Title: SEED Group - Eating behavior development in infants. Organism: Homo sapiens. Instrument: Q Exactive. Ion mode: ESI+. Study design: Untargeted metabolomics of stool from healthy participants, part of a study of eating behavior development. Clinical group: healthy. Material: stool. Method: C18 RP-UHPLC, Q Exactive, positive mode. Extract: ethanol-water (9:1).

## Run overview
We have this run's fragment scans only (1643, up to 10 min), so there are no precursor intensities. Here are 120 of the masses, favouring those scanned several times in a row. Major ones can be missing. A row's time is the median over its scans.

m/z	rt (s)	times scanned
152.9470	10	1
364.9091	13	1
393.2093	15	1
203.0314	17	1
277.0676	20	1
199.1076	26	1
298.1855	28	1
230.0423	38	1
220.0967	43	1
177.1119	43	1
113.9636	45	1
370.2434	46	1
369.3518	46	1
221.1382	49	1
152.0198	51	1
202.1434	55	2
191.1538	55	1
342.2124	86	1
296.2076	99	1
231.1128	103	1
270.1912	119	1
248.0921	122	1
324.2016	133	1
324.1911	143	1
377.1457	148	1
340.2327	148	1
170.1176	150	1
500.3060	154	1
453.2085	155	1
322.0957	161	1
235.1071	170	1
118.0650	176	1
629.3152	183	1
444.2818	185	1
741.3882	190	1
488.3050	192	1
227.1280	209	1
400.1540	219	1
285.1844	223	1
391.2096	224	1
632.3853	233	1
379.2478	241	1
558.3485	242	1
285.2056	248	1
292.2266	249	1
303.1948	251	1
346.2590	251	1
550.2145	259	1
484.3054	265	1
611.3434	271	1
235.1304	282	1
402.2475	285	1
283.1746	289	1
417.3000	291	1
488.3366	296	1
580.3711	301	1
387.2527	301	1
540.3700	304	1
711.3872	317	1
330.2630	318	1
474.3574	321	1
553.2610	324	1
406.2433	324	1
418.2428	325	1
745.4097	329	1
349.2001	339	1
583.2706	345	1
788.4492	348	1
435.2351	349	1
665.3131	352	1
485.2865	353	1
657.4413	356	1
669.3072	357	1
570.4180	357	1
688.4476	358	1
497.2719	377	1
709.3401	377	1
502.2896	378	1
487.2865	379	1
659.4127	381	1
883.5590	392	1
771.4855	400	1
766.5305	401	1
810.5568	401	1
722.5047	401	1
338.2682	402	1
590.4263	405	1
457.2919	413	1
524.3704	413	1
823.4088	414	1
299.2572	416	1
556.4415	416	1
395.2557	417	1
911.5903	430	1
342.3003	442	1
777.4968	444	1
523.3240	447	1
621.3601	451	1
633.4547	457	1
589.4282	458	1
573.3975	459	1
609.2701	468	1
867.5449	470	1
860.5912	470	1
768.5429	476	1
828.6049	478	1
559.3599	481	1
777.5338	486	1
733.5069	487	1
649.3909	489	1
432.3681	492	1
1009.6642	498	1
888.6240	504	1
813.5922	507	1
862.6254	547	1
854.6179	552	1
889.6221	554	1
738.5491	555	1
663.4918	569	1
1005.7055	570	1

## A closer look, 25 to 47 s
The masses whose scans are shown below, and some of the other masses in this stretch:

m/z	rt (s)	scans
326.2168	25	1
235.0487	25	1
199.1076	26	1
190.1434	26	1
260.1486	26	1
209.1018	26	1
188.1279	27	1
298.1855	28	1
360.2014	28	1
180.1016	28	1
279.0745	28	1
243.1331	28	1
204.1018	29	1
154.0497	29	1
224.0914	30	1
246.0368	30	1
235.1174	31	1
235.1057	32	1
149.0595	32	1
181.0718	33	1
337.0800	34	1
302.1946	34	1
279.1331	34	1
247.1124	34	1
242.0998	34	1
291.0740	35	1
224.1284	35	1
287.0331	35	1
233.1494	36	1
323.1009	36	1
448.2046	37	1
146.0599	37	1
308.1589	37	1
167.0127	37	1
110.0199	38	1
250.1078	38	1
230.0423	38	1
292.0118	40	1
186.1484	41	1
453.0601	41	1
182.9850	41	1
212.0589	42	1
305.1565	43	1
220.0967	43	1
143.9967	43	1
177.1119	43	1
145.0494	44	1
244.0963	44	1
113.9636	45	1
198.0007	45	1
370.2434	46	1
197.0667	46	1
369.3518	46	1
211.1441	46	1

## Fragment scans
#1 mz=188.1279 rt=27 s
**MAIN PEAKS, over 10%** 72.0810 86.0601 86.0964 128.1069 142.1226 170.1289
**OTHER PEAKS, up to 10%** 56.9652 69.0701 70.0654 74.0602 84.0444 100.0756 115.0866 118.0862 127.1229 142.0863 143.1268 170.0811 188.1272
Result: Likely formula C9H17NO3 ([M+H]+, ion C9H18NO3+). Class: Carboxylic acids and derivatives.
Possible structures for C9H17NO3 [M+H]+ (probability): 4-methyl-2-(propanoylamino)pentanoic acid, CCC(=O)NC(CC(C)C)C(=O)O 5%; 4-methyl-2-(2-oxopropylamino)pentanoic acid, CC(=O)CNC(CC(C)C)C(=O)O 5%; 3-methyl-2-(propanoylamino)pentanoic acid, CCC(=O)NC(C(=O)O)C(C)CC (in silico) 4%; none of these 86%
Peaks: m/z 72.0810 C4H10N+; m/z 74.0602 C3H8NO+; m/z 86.0601 C4H8NO+; m/z 86.0964 C5H12N+; m/z 100.0756 C5H10NO+; m/z 118.0862 C5H12NO2+; m/z 128.1069 C7H14NO+; m/z 142.0863 C7H12NO2+; m/z 142.1226 C8H16NO+; m/z 188.1272 C9H18NO3+ (precursor)

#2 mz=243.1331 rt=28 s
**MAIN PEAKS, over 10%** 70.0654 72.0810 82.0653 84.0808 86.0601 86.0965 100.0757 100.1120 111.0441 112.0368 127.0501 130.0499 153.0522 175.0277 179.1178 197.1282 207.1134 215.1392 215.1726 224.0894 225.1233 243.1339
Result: Ion formula probably C11H19N2O4+.
Peaks: m/z 70.0654 C4H8N+; m/z 72.0810 C4H10N+; m/z 82.0653 C5H8N+; m/z 84.0808 C5H10N+; m/z 86.0601 C4H8NO+; m/z 86.0965 C5H12N+; m/z 100.0757 C5H10NO+; m/z 100.1120 C6H14N+; m/z 111.0441 C6H7O2+; m/z 127.0501 C5H7N2O2+; m/z 130.0499 C5H8NO3+; m/z 179.1178 C10H15N2O+; m/z 197.1282 C10H17N2O2+; m/z 207.1134 C11H15N2O2+; m/z 215.1392 C10H19N2O3+; m/z 225.1233 C11H17N2O3+; m/z 243.1339 C11H19N2O4+ (precursor)

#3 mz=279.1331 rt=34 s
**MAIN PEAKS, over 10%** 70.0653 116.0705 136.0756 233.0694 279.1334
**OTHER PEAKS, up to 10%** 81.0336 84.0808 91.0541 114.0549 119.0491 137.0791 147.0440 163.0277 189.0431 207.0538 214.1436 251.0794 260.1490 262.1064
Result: Neutral formula C14H18N2O4 ([M+H]+); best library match tyrosyl-proline, SMILES NC(Cc1ccc(O)cc1)C(=O)N1CCCC1C(=O)O. Regioisomers cannot be ruled out by MS2. (Organic acids and derivatives / Carboxylic acids and derivatives).
Peaks: m/z 70.0653 C4H8N+ pyrrolinium (proline/pyrrolidine immonium); m/z 84.0808 C5H10N+; m/z 91.0541 C7H7+ benzyl/tropylium; m/z 114.0549 C5H8NO2+ (*N1CCCC1C(=O)O); m/z 116.0705 C5H10NO2+ (*N1CCCC1C(=O)O); m/z 119.0491 C8H7O+; m/z 136.0756 C8H10NO+ tyrosine immonium; m/z 147.0440 C9H7O2+; m/z 262.1064 C14H16NO4+; m/z 279.1334 C14H19N2O4+ (precursor)

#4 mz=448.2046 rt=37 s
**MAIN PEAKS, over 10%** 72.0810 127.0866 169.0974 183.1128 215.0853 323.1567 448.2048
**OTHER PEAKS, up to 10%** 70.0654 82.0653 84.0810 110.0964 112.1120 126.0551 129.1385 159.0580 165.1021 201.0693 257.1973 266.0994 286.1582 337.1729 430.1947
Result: Mass differences fit H2O to 430.1947. Tentative formulas, best first: C26H30N3O2S+, score 0.65; C20H31N3NaO7+, score 0.13; C17H30N5O9+, score 0.10. If right, neutral C26H29N3O2S, [M+H]+. Under C26H30N3O2S+: fragments: 430.1947 C26H28N3OS+, 337.1729 C21H25N2S+, 323.1567 C20H23N2S+, 266.0994 C17H16NS+, 183.1128 C9H15N2O2+, 169.0974 C8H13N2O2+, 165.1021 C9H13N2O+, 159.0580 C6H11N2OS+, 129.1385 C7H17N2+, 127.0866 C6H11N2O+, 126.0551 C6H8NO2+, 112.1120 C7H14N+, 110.0964 C7H12N+, 84.0810 C5H10N+, 82.0653 C5H8N+, 72.0810 C4H10N+, 70.0654 C4H8N+. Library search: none.

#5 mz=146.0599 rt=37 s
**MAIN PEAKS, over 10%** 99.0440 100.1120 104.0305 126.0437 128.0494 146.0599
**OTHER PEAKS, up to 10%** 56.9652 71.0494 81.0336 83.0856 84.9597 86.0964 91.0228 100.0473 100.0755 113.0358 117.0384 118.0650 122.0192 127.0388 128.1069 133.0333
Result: Ion formula probably C9H8NO+.

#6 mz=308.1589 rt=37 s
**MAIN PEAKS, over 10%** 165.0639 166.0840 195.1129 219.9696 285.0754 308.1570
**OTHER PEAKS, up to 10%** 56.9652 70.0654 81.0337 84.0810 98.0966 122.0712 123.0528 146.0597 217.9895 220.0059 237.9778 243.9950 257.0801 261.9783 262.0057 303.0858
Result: By mass alone: 98.0966 C6H12N+, 84.0810 C5H10N+, 81.0337 C5H5O+, 70.0654 C4H8N+. Often a marker: 84.0810 (lysine or pipecolate immonium), 70.0654 (proline immonium); isomers are possible. No formula scored well. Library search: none.

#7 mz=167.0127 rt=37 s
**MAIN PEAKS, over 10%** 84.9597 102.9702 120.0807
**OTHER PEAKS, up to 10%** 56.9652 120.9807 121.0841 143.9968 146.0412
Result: Reads as calcium adduct ion (CaC5H7N2O2+).

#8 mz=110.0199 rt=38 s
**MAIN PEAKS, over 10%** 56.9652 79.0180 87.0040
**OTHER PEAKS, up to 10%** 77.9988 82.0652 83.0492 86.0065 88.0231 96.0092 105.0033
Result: Likely inorganic or metal-containing ion. This scan alone may not settle the call.

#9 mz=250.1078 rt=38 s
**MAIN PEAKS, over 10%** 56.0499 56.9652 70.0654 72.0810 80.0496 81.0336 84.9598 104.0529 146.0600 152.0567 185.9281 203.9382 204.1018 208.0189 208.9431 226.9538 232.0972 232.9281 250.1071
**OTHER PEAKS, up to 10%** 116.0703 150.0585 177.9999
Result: Ion formula probably C13H16NO4+. This scan alone may not settle the call.

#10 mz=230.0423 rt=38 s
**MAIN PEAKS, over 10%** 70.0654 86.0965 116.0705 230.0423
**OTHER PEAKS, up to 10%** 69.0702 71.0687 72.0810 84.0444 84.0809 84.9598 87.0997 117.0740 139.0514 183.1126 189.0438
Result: The ion is C10H9NNaO4+. Another ion of the same compound would help confirm this. Some main peaks are unassigned, so the spectrum may be mixed.

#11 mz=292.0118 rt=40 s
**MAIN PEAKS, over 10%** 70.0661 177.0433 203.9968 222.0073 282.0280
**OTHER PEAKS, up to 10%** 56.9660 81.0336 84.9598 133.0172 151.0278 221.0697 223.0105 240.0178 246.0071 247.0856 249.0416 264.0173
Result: Likely metal adduct ion.

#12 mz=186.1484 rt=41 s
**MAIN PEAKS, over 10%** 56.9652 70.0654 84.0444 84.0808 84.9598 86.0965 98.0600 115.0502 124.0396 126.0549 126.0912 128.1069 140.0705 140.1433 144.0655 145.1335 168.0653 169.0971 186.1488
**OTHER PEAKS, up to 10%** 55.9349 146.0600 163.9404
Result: Likely formula C10H19NO2 ([M+H]+, ion C10H20NO2+). Some main peaks are unassigned, so the spectrum may be mixed.

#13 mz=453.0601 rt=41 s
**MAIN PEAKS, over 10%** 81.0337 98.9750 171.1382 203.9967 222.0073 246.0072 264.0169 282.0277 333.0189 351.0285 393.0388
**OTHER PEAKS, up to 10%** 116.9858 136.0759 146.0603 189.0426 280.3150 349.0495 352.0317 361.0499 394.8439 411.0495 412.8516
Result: Mass differences fit C2H4O2 to 393.0388. By mass alone: 171.1382 C10H19O2+, 81.0337 C5H5O+. Tentative formulas, best first: C18H17N2O10S+, score 0.24. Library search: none.

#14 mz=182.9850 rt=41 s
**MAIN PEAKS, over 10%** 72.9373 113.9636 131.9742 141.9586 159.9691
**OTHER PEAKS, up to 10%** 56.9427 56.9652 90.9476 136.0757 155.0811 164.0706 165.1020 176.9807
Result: Likely inorganic or metal-containing ion.

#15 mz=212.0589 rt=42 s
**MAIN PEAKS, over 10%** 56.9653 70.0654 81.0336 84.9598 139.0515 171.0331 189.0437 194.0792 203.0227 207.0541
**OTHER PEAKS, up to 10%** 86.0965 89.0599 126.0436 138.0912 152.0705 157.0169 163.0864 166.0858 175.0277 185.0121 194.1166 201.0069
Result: By mass alone: 89.0599 C4H9O2+, 86.0965 C5H12N+, 81.0336 C5H5O+, 70.0654 C4H8N+. No formula scored well. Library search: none.

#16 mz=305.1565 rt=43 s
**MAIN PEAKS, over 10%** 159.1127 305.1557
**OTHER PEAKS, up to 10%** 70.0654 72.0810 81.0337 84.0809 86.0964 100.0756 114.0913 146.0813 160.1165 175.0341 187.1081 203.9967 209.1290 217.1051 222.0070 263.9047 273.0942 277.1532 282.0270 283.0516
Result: By mass alone: 86.0964 C5H12N+, 84.0809 C5H10N+, 81.0337 C5H5O+, 72.0810 C4H10N+, 70.0654 C4H8N+. Often a marker: 86.0964 (leucine or isoleucine immonium), 70.0654 (proline immonium); isomers are possible. No formula scored well. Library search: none.

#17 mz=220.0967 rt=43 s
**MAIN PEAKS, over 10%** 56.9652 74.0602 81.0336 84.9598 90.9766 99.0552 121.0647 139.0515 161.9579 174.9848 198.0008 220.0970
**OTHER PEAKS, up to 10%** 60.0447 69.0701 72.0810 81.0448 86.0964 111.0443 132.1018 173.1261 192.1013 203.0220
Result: Ion formula probably C12H14NO3+.

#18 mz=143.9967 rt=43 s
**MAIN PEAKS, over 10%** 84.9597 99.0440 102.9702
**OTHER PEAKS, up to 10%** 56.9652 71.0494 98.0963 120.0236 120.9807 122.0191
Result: Likely inorganic or metal-containing ion. This scan alone may not settle the call.

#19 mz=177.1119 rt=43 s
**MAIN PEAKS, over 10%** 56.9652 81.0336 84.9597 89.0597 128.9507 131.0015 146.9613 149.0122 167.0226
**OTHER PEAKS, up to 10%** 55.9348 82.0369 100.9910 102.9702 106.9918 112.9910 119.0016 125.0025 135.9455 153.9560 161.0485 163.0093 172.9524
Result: The ion is C8H17O4+. This scan alone may not settle the call. Some main peaks are unassigned, so the spectrum may be mixed.

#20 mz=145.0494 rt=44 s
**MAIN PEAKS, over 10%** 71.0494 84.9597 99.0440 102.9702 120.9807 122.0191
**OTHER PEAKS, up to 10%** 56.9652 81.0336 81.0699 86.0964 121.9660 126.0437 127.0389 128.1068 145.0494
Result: Ion formula probably C6H9O4+. Some main peaks are unassigned, so the spectrum may be mixed.

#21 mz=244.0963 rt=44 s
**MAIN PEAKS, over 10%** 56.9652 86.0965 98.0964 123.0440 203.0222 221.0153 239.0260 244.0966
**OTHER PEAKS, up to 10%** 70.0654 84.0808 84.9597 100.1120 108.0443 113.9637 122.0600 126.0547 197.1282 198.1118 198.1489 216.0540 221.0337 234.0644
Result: By mass alone: 100.1120 C6H14N+, 98.0964 C6H12N+, 86.0965 C5H12N+, 84.0808 C5H10N+, 70.0654 C4H8N+. Often a marker: 86.0965 (leucine or isoleucine immonium); isomers are possible. No formula scored well. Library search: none.

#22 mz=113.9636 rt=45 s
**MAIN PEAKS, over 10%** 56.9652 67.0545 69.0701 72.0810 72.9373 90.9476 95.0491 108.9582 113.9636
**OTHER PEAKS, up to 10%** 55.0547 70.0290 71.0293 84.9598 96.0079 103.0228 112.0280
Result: Reads as iron adduct ion (FeC2H4NO+).

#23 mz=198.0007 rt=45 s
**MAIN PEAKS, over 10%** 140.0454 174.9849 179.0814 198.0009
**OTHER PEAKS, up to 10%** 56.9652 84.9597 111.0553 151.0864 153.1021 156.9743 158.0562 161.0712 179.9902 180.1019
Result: Likely inorganic or metal-containing ion. This scan alone may not settle the call.

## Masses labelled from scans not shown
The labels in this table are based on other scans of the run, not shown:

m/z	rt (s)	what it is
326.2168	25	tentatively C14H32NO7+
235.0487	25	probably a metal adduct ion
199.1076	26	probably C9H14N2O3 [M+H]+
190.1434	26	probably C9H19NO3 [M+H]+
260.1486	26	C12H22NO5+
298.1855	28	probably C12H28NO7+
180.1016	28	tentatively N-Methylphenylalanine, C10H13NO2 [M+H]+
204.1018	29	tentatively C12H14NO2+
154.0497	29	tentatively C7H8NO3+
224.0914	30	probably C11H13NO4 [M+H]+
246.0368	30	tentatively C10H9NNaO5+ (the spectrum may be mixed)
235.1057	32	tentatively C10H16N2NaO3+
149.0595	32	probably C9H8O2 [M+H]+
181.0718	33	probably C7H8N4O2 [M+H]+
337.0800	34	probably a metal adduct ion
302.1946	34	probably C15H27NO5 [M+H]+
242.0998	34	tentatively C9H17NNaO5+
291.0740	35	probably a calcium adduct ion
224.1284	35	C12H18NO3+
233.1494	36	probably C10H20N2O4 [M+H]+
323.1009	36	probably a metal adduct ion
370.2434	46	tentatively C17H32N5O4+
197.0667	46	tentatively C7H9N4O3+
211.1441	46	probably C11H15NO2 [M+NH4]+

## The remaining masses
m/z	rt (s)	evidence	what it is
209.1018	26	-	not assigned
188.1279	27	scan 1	probably C9H17NO3 [M+H]+
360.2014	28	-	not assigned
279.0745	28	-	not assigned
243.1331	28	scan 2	tentatively C11H19N2O4+
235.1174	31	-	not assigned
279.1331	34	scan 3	putatively tyrosyl-proline, C14H18N2O4 [M+H]+
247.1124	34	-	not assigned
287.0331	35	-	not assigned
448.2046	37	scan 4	not assigned
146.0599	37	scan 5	tentatively C9H8NO+
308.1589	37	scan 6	not assigned
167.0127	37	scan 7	probably a calcium adduct ion
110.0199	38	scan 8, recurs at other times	probably an inorganic or metal-containing ion (perhaps background, or a peak's tail)
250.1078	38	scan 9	tentatively C13H16NO4+
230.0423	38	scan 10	probably C10H9NNaO4+ (the spectrum may be mixed)
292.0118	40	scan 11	probably a metal adduct ion
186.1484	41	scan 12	probably C10H19NO2 [M+H]+ (the spectrum may be mixed)
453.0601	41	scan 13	not assigned
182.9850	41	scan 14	probably an inorganic or metal-containing ion
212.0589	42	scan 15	not assigned
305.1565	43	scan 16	not assigned
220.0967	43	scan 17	tentatively C12H14NO3+
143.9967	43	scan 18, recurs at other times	probably an inorganic or metal-containing ion (perhaps background, or a peak's tail)
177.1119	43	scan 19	probably C8H17O4+ (the spectrum may be mixed)
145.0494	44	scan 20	tentatively C6H9O4+ (the spectrum may be mixed)
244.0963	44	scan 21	not assigned
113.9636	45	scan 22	probably an iron adduct ion
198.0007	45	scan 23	probably an inorganic or metal-containing ion
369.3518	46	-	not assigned